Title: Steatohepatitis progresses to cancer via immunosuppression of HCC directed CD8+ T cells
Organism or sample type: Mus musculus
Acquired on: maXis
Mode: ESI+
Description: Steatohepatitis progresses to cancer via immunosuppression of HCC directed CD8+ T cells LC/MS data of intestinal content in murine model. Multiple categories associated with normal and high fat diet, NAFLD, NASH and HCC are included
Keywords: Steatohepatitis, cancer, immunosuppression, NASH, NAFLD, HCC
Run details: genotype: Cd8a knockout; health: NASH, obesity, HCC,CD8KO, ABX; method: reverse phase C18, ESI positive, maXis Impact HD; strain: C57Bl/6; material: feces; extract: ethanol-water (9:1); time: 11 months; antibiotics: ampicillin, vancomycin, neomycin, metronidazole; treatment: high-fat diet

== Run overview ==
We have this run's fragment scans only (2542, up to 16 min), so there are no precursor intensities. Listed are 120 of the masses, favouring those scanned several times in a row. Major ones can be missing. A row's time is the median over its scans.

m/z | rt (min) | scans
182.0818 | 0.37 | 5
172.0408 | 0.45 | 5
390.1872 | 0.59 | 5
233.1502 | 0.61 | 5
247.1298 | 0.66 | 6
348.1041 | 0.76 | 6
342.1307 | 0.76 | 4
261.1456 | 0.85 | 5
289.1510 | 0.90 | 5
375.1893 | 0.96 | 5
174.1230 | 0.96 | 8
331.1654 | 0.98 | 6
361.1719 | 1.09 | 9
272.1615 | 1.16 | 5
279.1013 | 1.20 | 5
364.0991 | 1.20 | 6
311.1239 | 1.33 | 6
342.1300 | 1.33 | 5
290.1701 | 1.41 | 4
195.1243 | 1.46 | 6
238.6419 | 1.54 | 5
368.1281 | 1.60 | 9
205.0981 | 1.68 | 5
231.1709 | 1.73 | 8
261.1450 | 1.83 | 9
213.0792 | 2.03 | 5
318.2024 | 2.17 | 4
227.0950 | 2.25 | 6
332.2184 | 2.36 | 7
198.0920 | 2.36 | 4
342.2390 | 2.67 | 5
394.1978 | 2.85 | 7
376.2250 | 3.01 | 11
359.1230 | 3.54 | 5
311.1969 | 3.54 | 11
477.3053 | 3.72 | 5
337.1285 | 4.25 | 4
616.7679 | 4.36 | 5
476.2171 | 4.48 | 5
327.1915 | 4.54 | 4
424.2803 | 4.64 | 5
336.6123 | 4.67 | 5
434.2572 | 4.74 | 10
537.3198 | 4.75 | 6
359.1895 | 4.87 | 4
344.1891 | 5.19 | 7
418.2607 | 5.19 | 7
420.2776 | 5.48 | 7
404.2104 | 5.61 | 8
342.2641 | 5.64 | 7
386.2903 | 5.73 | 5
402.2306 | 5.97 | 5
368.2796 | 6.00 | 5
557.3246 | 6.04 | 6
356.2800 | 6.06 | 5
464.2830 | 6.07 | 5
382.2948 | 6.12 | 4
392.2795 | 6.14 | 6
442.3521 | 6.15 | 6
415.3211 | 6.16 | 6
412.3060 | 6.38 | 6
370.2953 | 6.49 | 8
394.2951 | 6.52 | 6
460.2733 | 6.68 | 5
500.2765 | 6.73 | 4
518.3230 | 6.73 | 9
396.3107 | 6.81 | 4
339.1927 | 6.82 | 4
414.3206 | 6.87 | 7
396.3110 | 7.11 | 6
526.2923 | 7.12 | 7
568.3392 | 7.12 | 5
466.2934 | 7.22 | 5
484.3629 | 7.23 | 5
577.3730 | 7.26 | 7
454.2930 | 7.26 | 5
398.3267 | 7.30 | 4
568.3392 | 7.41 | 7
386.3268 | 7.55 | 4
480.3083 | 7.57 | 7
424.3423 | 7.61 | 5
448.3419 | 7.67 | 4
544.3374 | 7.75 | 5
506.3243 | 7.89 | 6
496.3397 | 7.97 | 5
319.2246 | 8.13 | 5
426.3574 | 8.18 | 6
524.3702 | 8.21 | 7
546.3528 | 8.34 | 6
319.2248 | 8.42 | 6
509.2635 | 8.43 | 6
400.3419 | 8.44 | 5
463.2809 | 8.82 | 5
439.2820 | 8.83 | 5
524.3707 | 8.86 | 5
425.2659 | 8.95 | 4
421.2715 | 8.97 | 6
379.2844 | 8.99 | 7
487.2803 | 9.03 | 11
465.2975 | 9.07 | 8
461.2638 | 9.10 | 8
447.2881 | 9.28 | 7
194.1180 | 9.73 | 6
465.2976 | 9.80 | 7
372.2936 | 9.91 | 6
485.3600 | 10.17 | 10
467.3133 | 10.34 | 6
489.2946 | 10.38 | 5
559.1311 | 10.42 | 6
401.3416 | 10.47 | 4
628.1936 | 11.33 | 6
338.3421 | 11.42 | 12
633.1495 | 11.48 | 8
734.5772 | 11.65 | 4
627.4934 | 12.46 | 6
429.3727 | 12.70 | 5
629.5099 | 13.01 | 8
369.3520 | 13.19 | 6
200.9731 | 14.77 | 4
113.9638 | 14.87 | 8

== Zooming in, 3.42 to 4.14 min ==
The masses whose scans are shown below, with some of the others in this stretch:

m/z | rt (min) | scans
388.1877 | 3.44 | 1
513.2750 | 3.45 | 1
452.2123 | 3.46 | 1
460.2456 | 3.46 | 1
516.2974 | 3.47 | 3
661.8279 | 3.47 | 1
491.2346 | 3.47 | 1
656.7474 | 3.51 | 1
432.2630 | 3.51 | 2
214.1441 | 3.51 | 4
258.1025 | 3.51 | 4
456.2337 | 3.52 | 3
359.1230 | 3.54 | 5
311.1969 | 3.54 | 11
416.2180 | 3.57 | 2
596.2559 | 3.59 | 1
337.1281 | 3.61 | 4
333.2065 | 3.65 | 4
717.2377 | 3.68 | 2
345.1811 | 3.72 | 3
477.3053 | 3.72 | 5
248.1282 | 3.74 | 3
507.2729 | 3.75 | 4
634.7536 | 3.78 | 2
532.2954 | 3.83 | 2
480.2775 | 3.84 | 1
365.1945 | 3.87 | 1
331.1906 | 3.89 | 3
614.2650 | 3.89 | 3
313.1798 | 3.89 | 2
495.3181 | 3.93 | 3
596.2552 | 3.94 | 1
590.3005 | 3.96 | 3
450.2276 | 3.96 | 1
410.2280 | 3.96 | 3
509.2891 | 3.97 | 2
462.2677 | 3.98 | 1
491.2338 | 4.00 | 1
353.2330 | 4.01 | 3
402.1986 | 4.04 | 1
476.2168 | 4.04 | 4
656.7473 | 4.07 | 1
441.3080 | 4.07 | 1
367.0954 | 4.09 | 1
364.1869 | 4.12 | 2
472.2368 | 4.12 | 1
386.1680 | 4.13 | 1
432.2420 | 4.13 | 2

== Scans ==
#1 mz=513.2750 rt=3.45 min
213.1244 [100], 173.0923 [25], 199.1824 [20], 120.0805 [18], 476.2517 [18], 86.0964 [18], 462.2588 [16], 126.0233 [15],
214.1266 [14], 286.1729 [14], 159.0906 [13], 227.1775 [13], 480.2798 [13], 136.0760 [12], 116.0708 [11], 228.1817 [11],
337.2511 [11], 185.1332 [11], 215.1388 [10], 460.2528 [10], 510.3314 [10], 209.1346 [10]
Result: Small ions: 116.0708 C5H10NO2+, 86.0964 C5H12N+.

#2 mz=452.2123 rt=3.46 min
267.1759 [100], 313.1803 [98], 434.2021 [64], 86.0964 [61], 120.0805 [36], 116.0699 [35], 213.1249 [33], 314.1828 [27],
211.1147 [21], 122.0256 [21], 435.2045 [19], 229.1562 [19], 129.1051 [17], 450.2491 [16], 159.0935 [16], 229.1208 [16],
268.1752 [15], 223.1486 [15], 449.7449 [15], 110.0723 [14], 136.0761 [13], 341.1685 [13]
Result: Precursor loses H2O to 434.2021. Small ions: 116.0699 C5H10NO2+, 86.0964 C5H12N+.

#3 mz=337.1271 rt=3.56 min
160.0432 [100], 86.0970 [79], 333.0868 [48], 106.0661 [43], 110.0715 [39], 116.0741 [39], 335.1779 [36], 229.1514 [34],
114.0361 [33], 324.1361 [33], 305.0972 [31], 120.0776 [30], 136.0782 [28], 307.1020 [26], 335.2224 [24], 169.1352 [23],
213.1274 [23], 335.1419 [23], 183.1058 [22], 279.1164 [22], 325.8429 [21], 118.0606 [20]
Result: Small ions: 169.1352 C9H17N2O+, 86.0970 C5H12N+.

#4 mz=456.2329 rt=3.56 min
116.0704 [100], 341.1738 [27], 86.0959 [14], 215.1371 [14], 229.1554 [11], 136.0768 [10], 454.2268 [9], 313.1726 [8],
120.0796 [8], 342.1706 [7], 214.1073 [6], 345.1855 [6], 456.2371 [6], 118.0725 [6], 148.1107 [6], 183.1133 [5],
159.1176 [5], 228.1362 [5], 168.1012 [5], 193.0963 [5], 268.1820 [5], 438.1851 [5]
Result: Small ions: 116.0704 C5H10NO2+, 86.0959 C5H12N+.

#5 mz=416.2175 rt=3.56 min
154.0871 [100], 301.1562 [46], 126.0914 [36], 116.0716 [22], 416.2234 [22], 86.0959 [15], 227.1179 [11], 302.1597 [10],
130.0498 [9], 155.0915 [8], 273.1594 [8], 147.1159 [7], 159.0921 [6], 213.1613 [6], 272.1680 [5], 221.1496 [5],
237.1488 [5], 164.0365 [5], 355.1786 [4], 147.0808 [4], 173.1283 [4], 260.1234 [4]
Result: Likely formula C22H29N3O5 ([M+H]+, ion C22H30N3O5+). This scan alone may not settle the call. (p = 0.89).
Possible structures for C22H29N3O5 [M+H]+ (probability):
  CCC(=O)N1CCCC1C(=O)NC(Cc1ccccc1)C(=O)N1CCCC1C(=O)O (in silico): 0.10
  other: 0.90
Fragment ions:
  86.0959 = C5H12N+
  116.0716 = C5H10NO2+
  126.0914 = C7H12NO+
  130.0498 = C5H8NO3+
  147.0808 = C10H11O+
  147.1159 = C11H15+
  154.0871 = C8H12NO2+
  159.0921 = C10H11N2+
  173.1283 = C8H17N2O2+
  221.1496 = C9H21N2O4+
  227.1179 = C14H15N2O+
  237.1488 = C14H21O3+
  260.1234 = C10H18N3O5+
  273.1594 = C16H21N2O2+
  301.1562 = C17H21N2O3+

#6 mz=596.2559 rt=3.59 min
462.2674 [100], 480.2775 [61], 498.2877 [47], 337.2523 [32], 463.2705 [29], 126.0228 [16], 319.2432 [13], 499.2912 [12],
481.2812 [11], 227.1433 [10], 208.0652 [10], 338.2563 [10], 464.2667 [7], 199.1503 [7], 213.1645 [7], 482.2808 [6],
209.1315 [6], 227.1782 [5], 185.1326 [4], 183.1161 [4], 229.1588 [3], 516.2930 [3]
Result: [M+H]+ of C26H45NO10S2; a weak lead is 3-Sulfocholyltaurine, CC(CCC(=O)NCCS(=O)(=O)O)C1CCC2C3C(O)CC4CC(OS(=O)(=O)O)CCC4(C)C3CC(O)C12C or something close to it. (p = 0.52). Class: Steroids and steroid derivatives.
Possible structures for C26H45NO10S2 [M+H]+ (probability):
  3-Sulfocholyltaurine, CC(CCC(=O)NCCS(=O)(=O)O)C1CCC2C3C(O)CC4CC(OS(=O)(=O)O)CCC4(C)C3CC(O)C12C: 0.32
  CC(CCC(=O)NCCS(=O)(=O)O)C1CCC2C3C(OS(=O)(=O)O)CC4CC(O)CCC4(C)C3CC(O)C12C: 0.07
  CC(CCC(=O)NCCS(=O)(=O)O)C1CCC2C3C(OS(=O)(=O)O)C(O)C4CC(O)CCC4(C)C3CCC12C: 0.03
  other: 0.58
Fragment ions:
  126.0228 = C2H8NO3S+
  185.1326 = C14H17+
  199.1503 = C12H23S+
  208.0652 = C7H14NO4S+
  209.1315 = C16H17+
  213.1645 = C16H21+
  227.1433 = C16H19O+
  227.1782 = C17H23+
  498.2877 = C26H44NO6S+ (loss of H2O4S)

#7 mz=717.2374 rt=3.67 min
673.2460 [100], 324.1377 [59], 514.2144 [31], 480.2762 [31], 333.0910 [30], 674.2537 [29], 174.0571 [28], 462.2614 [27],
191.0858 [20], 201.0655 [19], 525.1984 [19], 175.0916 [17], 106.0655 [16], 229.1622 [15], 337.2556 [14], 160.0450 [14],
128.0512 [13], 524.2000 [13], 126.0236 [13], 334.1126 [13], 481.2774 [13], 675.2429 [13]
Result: Precursor loses CO2 to 673.2460. Small ions: 106.0655 C7H8N+.

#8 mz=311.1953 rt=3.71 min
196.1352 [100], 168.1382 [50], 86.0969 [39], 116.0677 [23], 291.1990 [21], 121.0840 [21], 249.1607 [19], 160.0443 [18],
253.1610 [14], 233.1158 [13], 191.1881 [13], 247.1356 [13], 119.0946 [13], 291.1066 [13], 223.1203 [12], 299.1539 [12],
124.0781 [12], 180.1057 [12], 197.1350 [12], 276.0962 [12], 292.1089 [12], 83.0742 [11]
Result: Best ion formula, uncertain: C16H27N2O4+. This scan alone may not settle the call. (p = 0.73).
Fragment ions:
  86.0969 = C5H12N+
  168.1382 = C10H18NO+
  196.1352 = C11H18NO2+
  233.1158 = C14H17O3+
  249.1607 = C14H21N2O2+ (loss of C2H6O2)

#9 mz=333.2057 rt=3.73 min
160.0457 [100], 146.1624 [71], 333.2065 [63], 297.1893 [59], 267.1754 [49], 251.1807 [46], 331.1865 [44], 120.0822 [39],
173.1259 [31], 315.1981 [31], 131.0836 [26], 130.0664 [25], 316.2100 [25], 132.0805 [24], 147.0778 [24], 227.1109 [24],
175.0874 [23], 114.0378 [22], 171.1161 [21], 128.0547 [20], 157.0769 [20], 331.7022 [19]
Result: No confident match or formula.

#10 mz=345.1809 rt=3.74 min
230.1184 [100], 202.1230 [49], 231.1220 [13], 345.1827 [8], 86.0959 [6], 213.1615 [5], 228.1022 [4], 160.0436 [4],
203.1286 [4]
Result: Likely formula C19H24N2O4 ([M+H]+, ion C19H25N2O4+). (p = 0.72).
Possible structures for C19H24N2O4 [M+H]+ (probability):
  CC(C)C(NC(=O)C=Cc1ccccc1)C(=O)N1CCCC1C(=O)O: 0.16
  O=C(O)C1CCCN1C(=O)C1CCCN1C(=O)CCc1ccccc1 (in silico): 0.07
  other: 0.77
Fragment ions:
  86.0959 = C5H12N+
  202.1230 = C13H16NO+
  228.1022 = C14H14NO2+
  230.1184 = C14H16NO2+
  345.1827 = C19H25N2O4+ precursor

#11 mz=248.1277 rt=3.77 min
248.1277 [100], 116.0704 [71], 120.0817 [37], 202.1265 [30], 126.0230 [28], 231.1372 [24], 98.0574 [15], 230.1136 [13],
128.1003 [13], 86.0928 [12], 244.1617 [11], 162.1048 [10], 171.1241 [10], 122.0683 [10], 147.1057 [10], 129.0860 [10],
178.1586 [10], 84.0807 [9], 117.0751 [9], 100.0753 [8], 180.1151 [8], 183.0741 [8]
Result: Best ion formula, uncertain: C14H18NO3+.

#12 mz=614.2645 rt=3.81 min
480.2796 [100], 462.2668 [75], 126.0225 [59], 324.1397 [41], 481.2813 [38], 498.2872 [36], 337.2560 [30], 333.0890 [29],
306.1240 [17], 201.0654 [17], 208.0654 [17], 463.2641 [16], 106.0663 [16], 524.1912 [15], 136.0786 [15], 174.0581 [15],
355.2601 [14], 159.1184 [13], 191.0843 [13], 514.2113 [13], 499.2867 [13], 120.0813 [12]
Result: Best ion formula, uncertain: C26H48NO11S2+. This ion alone may not settle the call. (p = 0.75).
Fragment ions:
  106.0663 = C7H8N+
  120.0813 = C8H10N+
  126.0225 = C2H8NO3S+
  136.0786 = C5H14NOS+
  174.0581 = C7H12NO2S+
  191.0843 = C15H11+
  208.0654 = C7H14NO4S+
  355.2601 = C24H35O2+
  499.2867 = C26H43O9+

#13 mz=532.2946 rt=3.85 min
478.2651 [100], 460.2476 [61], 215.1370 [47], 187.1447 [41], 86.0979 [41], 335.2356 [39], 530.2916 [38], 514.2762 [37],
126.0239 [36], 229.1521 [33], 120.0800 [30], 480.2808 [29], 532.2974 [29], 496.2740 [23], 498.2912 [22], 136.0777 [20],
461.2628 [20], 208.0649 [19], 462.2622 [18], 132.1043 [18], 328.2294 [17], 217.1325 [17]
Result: Best ion formula, uncertain: C26H46NO8S+. (p = 0.62). Class: Steroids and steroid derivatives.
Possible structures for C26H45NO8S [M+H]+ (probability):
  CCC12CCC(O)CC1C(O)C(O)C1C3CCC(C(C)CCC(=O)NCCS(=O)(=O)O)C3C(O)CC12: 0.15
  CC(CCC(=O)NCCS(=O)(=O)O)C1CCC2C3C(O)CC4C(O)C(O)CCC4(C)C3CC(O)C12C: 0.10
  CC(CCC(=O)NCCS(=O)(=O)O)C1CCC2(O)C3C(O)CC4CC(O)CC(O)C4(C)C3CCC12C: 0.07
  CC(CCC(=O)NCCS(=O)(=O)O)C1CCC2C3C(O)C(O)C4CC(O)CCC4(C)C3CC(O)C12C (in silico): 0.03
  other: 0.65
Fragment ions:
  86.0979 = C5H12N+
  120.0800 = C8H10N+
  136.0777 = C5H14NOS+
  208.0649 = C7H14NO4S+
  328.2294 = C18H34NO2S+
  335.2356 = C24H31O+
  478.2651 = C26H40NO5S+ (loss of 3 H2O)
  496.2740 = C26H42NO6S+ (loss of 2 H2O)

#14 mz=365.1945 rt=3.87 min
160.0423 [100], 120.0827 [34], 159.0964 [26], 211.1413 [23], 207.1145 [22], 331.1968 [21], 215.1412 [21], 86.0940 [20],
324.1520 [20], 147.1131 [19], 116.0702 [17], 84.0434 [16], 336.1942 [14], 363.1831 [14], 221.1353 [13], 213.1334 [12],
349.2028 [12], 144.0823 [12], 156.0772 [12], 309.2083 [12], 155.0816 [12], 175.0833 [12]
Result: Small ions: 116.0702 C5H10NO2+.

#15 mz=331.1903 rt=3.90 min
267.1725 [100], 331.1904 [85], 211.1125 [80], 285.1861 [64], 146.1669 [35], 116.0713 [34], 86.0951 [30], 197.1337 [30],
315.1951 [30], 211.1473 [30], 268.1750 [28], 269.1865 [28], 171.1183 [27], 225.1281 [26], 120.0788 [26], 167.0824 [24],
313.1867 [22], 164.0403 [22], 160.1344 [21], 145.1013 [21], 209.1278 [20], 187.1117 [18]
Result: Precursor loses CH2O2 to 285.1861, CH2O2 + H2O to 267.1725. Small ions: 116.0713 C5H10NO2+, 86.0951 C5H12N+.

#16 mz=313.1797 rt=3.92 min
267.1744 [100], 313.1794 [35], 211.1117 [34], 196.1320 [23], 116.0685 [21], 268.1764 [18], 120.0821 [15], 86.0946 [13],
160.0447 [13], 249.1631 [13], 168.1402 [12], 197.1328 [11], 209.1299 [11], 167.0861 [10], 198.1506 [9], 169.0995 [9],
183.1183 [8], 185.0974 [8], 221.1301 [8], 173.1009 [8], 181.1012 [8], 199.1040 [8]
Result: Precursor loses CH2O2 to 267.1744, CH2O2 + H2O to 249.1631. Small ions: 86.0946 C5H12N+.

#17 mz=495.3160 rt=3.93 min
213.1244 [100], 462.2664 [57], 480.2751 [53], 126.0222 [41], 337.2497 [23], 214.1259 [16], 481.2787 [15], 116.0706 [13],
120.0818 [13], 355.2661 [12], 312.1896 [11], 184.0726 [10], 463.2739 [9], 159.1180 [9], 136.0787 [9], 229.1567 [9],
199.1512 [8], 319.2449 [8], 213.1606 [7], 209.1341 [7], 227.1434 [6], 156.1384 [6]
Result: Best ion formula, uncertain: C25H43N4O6+. (p = 0.62).
Fragment ions:
  116.0706 = C5H10NO2+
  120.0818 = C8H10N+
  156.1384 = C9H18NO+
  159.1180 = C12H15+
  209.1341 = C16H17+
  213.1244 = C10H17N2O3+
  213.1606 = C11H21N2O2+
  227.1434 = C16H19O+
  312.1896 = C15H26N3O4+

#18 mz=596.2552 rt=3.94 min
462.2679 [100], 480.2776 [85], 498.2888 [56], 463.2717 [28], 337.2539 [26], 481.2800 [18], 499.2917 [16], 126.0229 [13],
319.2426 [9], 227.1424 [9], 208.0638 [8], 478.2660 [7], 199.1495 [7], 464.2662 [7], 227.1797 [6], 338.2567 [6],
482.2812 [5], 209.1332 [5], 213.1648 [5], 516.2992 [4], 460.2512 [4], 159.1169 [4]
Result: [M+H]+ of C26H45NO10S2; a weak lead is 3-Sulfocholyltaurine, CC(CCC(=O)NCCS(=O)(=O)O)C1CCC2C3C(O)CC4CC(OS(=O)(=O)O)CCC4(C)C3CC(O)C12C or something close to it. (p = 0.52). Class: Steroids and steroid derivatives.
Possible structures for C26H45NO10S2 [M+H]+ (probability):
  3-Sulfocholyltaurine, CC(CCC(=O)NCCS(=O)(=O)O)C1CCC2C3C(O)CC4CC(OS(=O)(=O)O)CCC4(C)C3CC(O)C12C: 0.32
  CC(CCC(=O)NCCS(=O)(=O)O)C1CCC2C3C(OS(=O)(=O)O)CC4CC(O)CCC4(C)C3CC(O)C12C: 0.07
  CC(CCC(=O)NCCS(=O)(=O)O)C1CCC2C3C(OS(=O)(=O)O)C(O)C4CC(O)CCC4(C)C3CCC12C: 0.03
  other: 0.58
Fragment ions:
  126.0229 = C2H8NO3S+
  208.0638 = C7H14NO4S+
  209.1332 = C16H17+
  227.1424 = C16H19O+
  227.1797 = C17H23+
  498.2888 = C26H44NO6S+ (loss of H2O4S)

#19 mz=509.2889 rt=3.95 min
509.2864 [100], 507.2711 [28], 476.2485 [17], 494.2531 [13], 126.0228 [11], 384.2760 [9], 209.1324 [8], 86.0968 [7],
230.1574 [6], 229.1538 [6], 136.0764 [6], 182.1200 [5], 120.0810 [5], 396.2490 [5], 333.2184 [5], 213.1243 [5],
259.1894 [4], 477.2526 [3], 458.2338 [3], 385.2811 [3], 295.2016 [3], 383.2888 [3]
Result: Likely formula C23H44N2O8S ([M+H]+, ion C23H45N2O8S+). This scan alone may not settle the call. (p = 0.84).
Possible structures for C23H44N2O8S [M+H]+ (probability):
  C[N+](C)(C)CC(CC(=O)[O-])OC(=O)CCCCCCCCCCCCC(=O)NCCS(=O)(=O)O (in silico): 0.17
  other: 0.83
Fragment ions:
  86.0968 = C5H12N+
  120.0810 = C8H10N+
  126.0228 = C2H8NO3S+
  136.0764 = C8H10NO+
  213.1243 = C10H17N2O3+
  229.1538 = C11H21N2O3+
  230.1574 = C12H24NOS+
  259.1894 = C14H27O4+
  333.2184 = C16H33N2O3S+
  383.2888 = C21H39N2O4+
  384.2760 = C21H38NO5+
  509.2864 = C23H45N2O8S+ precursor

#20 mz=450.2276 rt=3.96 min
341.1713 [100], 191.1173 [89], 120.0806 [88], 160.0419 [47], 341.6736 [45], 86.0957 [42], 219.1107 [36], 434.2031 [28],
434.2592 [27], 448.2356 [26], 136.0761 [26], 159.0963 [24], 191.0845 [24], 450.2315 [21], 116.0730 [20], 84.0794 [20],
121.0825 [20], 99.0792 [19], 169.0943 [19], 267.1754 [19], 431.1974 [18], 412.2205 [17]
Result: Small ions: 86.0957 C5H12N+, 84.0794 C5H10N+.

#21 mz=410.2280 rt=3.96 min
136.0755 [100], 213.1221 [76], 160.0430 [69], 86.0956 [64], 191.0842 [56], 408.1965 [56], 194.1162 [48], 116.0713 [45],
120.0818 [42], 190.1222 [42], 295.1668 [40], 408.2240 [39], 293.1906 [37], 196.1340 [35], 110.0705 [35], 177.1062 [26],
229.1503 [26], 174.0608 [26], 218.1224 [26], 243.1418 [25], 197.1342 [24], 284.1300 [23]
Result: Small ions: 116.0713 C5H10NO2+, 86.0956 C5H12N+.

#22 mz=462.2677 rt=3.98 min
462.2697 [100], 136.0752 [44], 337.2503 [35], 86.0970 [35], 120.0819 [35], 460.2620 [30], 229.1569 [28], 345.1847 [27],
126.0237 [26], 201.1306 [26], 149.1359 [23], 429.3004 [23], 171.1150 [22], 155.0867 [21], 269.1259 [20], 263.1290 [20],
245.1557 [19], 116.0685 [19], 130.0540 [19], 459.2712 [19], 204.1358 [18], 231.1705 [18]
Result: Best ion formula, uncertain: C26H40NO4S+. This ion alone may not settle the call. (p = 0.88).
Fragment ions:
  86.0970 = C5H12N+
  120.0819 = C8H10N+
  136.0752 = C8H10NO+
  155.0867 = C12H11+
  171.1150 = C13H15+
  201.1306 = C11H21OS+
  229.1569 = C16H21O+
  337.2503 = C24H33O+
  345.1847 = C21H29O2S+
  462.2697 = C26H40NO4S+ precursor

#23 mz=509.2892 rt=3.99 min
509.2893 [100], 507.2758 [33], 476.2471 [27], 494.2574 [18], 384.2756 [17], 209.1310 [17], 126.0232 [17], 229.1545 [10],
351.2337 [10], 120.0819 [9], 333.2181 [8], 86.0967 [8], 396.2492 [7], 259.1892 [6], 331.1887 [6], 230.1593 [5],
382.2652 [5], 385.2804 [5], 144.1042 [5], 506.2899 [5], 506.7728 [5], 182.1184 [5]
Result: Likely formula C23H44N2O8S ([M+H]+, ion C23H45N2O8S+). This scan alone may not settle the call. (p = 0.84).
Possible structures for C23H44N2O8S [M+H]+ (probability):
  C[N+](C)(C)CC(CC(=O)[O-])OC(=O)CCCCCCCCCCCCC(=O)NCCS(=O)(=O)O (in silico): 0.17
  other: 0.83
Fragment ions:
  86.0967 = C5H12N+
  120.0819 = C8H10N+
  126.0232 = C2H8NO3S+
  182.1184 = C10H16NO2+
  229.1545 = C11H21N2O3+
  259.1892 = C14H27O4+
  333.2181 = C16H33N2O3S+
  384.2756 = C21H38NO5+
  509.2893 = C23H45N2O8S+ precursor

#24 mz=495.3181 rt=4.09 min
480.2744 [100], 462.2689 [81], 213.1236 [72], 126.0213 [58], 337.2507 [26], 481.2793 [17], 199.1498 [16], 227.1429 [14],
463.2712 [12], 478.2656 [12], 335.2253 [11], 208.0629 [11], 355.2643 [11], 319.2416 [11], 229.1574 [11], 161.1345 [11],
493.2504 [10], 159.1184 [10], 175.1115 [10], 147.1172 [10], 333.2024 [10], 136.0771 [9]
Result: Best ion formula, uncertain: C25H43N4O6+. (p = 0.62).
Fragment ions:
  136.0771 = C8H10NO+
  147.1172 = C11H15+
  159.1184 = C12H15+
  175.1115 = C12H15O+
  199.1498 = C15H19+
  213.1236 = C10H17N2O3+
  227.1429 = C16H19O+
  229.1574 = C16H21O+

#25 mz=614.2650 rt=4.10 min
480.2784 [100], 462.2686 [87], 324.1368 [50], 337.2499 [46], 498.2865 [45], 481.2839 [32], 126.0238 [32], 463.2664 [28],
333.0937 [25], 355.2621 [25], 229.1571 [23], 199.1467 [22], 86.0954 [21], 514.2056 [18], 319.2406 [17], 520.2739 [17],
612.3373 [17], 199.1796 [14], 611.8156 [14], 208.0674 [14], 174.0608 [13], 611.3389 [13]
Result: Best ion formula, uncertain: C26H48NO11S2+. This ion alone may not settle the call. (p = 0.55).
Fragment ions:
  86.0954 = C5H12N+
  199.1467 = C15H19+
  229.1571 = C16H21O+
  319.2406 = C24H31+
  324.1368 = C23H18NO+
  337.2499 = C24H33O+
  355.2621 = C24H35O2+

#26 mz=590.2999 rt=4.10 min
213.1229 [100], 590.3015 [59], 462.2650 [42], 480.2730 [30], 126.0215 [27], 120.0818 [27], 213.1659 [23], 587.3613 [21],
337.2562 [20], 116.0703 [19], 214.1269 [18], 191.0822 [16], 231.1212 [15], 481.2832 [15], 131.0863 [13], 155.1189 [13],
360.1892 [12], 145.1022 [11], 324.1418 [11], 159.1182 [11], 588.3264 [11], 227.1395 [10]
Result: Likely formula C29H43N5O6S ([M+H]+, ion C29H44N5O6S+). (p = 0.93). Class: Polypeptides.
Possible structures for C29H43N5O6S [M+H]+ (probability):
  CSCCC(NC(=O)C(N)C(C)C)C(=O)NC(Cc1ccccc1)C(=O)N1CCCC1C(=O)N1CCCC1C(=O)O (in silico): 0.10
  other: 0.90
Fragment ions:
  116.0703 = C5H10NO2+
  120.0818 = C8H10N+
  126.0215 = C2H8NO3S+
  131.0863 = C10H11+
  145.1022 = C11H13+
  155.1189 = C8H15N2O+
  159.1182 = C12H15+
  191.0822 = C10H11N2O2+
  213.1229 = C10H17N2O3+
  227.1395 = C11H19N2O3+
  590.3015 = C29H44N5O6S+ precursor

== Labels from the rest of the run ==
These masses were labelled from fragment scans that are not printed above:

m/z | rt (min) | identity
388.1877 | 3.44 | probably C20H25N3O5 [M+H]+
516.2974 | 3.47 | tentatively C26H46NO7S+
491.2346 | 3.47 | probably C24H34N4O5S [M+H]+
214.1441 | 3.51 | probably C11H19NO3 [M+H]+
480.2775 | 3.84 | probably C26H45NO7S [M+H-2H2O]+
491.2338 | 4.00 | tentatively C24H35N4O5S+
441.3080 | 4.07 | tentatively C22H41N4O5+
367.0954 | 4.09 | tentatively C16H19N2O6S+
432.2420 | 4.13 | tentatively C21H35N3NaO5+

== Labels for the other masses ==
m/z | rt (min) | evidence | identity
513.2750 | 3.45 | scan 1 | unknown
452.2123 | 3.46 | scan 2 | unknown
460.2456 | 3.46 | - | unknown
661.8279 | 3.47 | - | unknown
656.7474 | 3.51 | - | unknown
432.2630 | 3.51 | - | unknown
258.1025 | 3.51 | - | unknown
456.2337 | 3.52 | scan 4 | unknown
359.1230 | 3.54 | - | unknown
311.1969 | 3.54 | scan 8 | tentatively C16H27N2O4+
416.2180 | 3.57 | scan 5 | probably C22H29N3O5 [M+H]+
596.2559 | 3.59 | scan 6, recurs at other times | tentatively 3-Sulfocholyltaurine or an isomer, C26H45NO10S2 [M+H]+ (perhaps background, or a peak's tail)
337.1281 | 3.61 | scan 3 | unknown
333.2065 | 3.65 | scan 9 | unknown
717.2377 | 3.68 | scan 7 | unknown
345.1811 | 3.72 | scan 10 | probably C19H24N2O4 [M+H]+
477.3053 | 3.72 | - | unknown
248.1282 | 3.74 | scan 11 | tentatively C14H18NO3+
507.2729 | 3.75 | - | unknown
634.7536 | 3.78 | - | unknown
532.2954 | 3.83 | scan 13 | tentatively C26H46NO8S+
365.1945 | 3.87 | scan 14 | unknown
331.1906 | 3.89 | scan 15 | unknown
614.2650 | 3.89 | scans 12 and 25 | tentatively C26H48NO11S2+
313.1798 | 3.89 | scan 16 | unknown
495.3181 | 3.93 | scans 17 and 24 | tentatively C25H43N4O6+
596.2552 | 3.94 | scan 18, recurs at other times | tentatively 3-Sulfocholyltaurine or an isomer, C26H45NO10S2 [M+H]+ (perhaps background, or a peak's tail)
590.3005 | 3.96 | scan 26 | probably C29H43N5O6S [M+H]+
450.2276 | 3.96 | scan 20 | unknown
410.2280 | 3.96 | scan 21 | unknown
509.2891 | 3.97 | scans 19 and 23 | probably C23H44N2O8S [M+H]+
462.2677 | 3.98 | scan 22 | tentatively C26H40NO4S+
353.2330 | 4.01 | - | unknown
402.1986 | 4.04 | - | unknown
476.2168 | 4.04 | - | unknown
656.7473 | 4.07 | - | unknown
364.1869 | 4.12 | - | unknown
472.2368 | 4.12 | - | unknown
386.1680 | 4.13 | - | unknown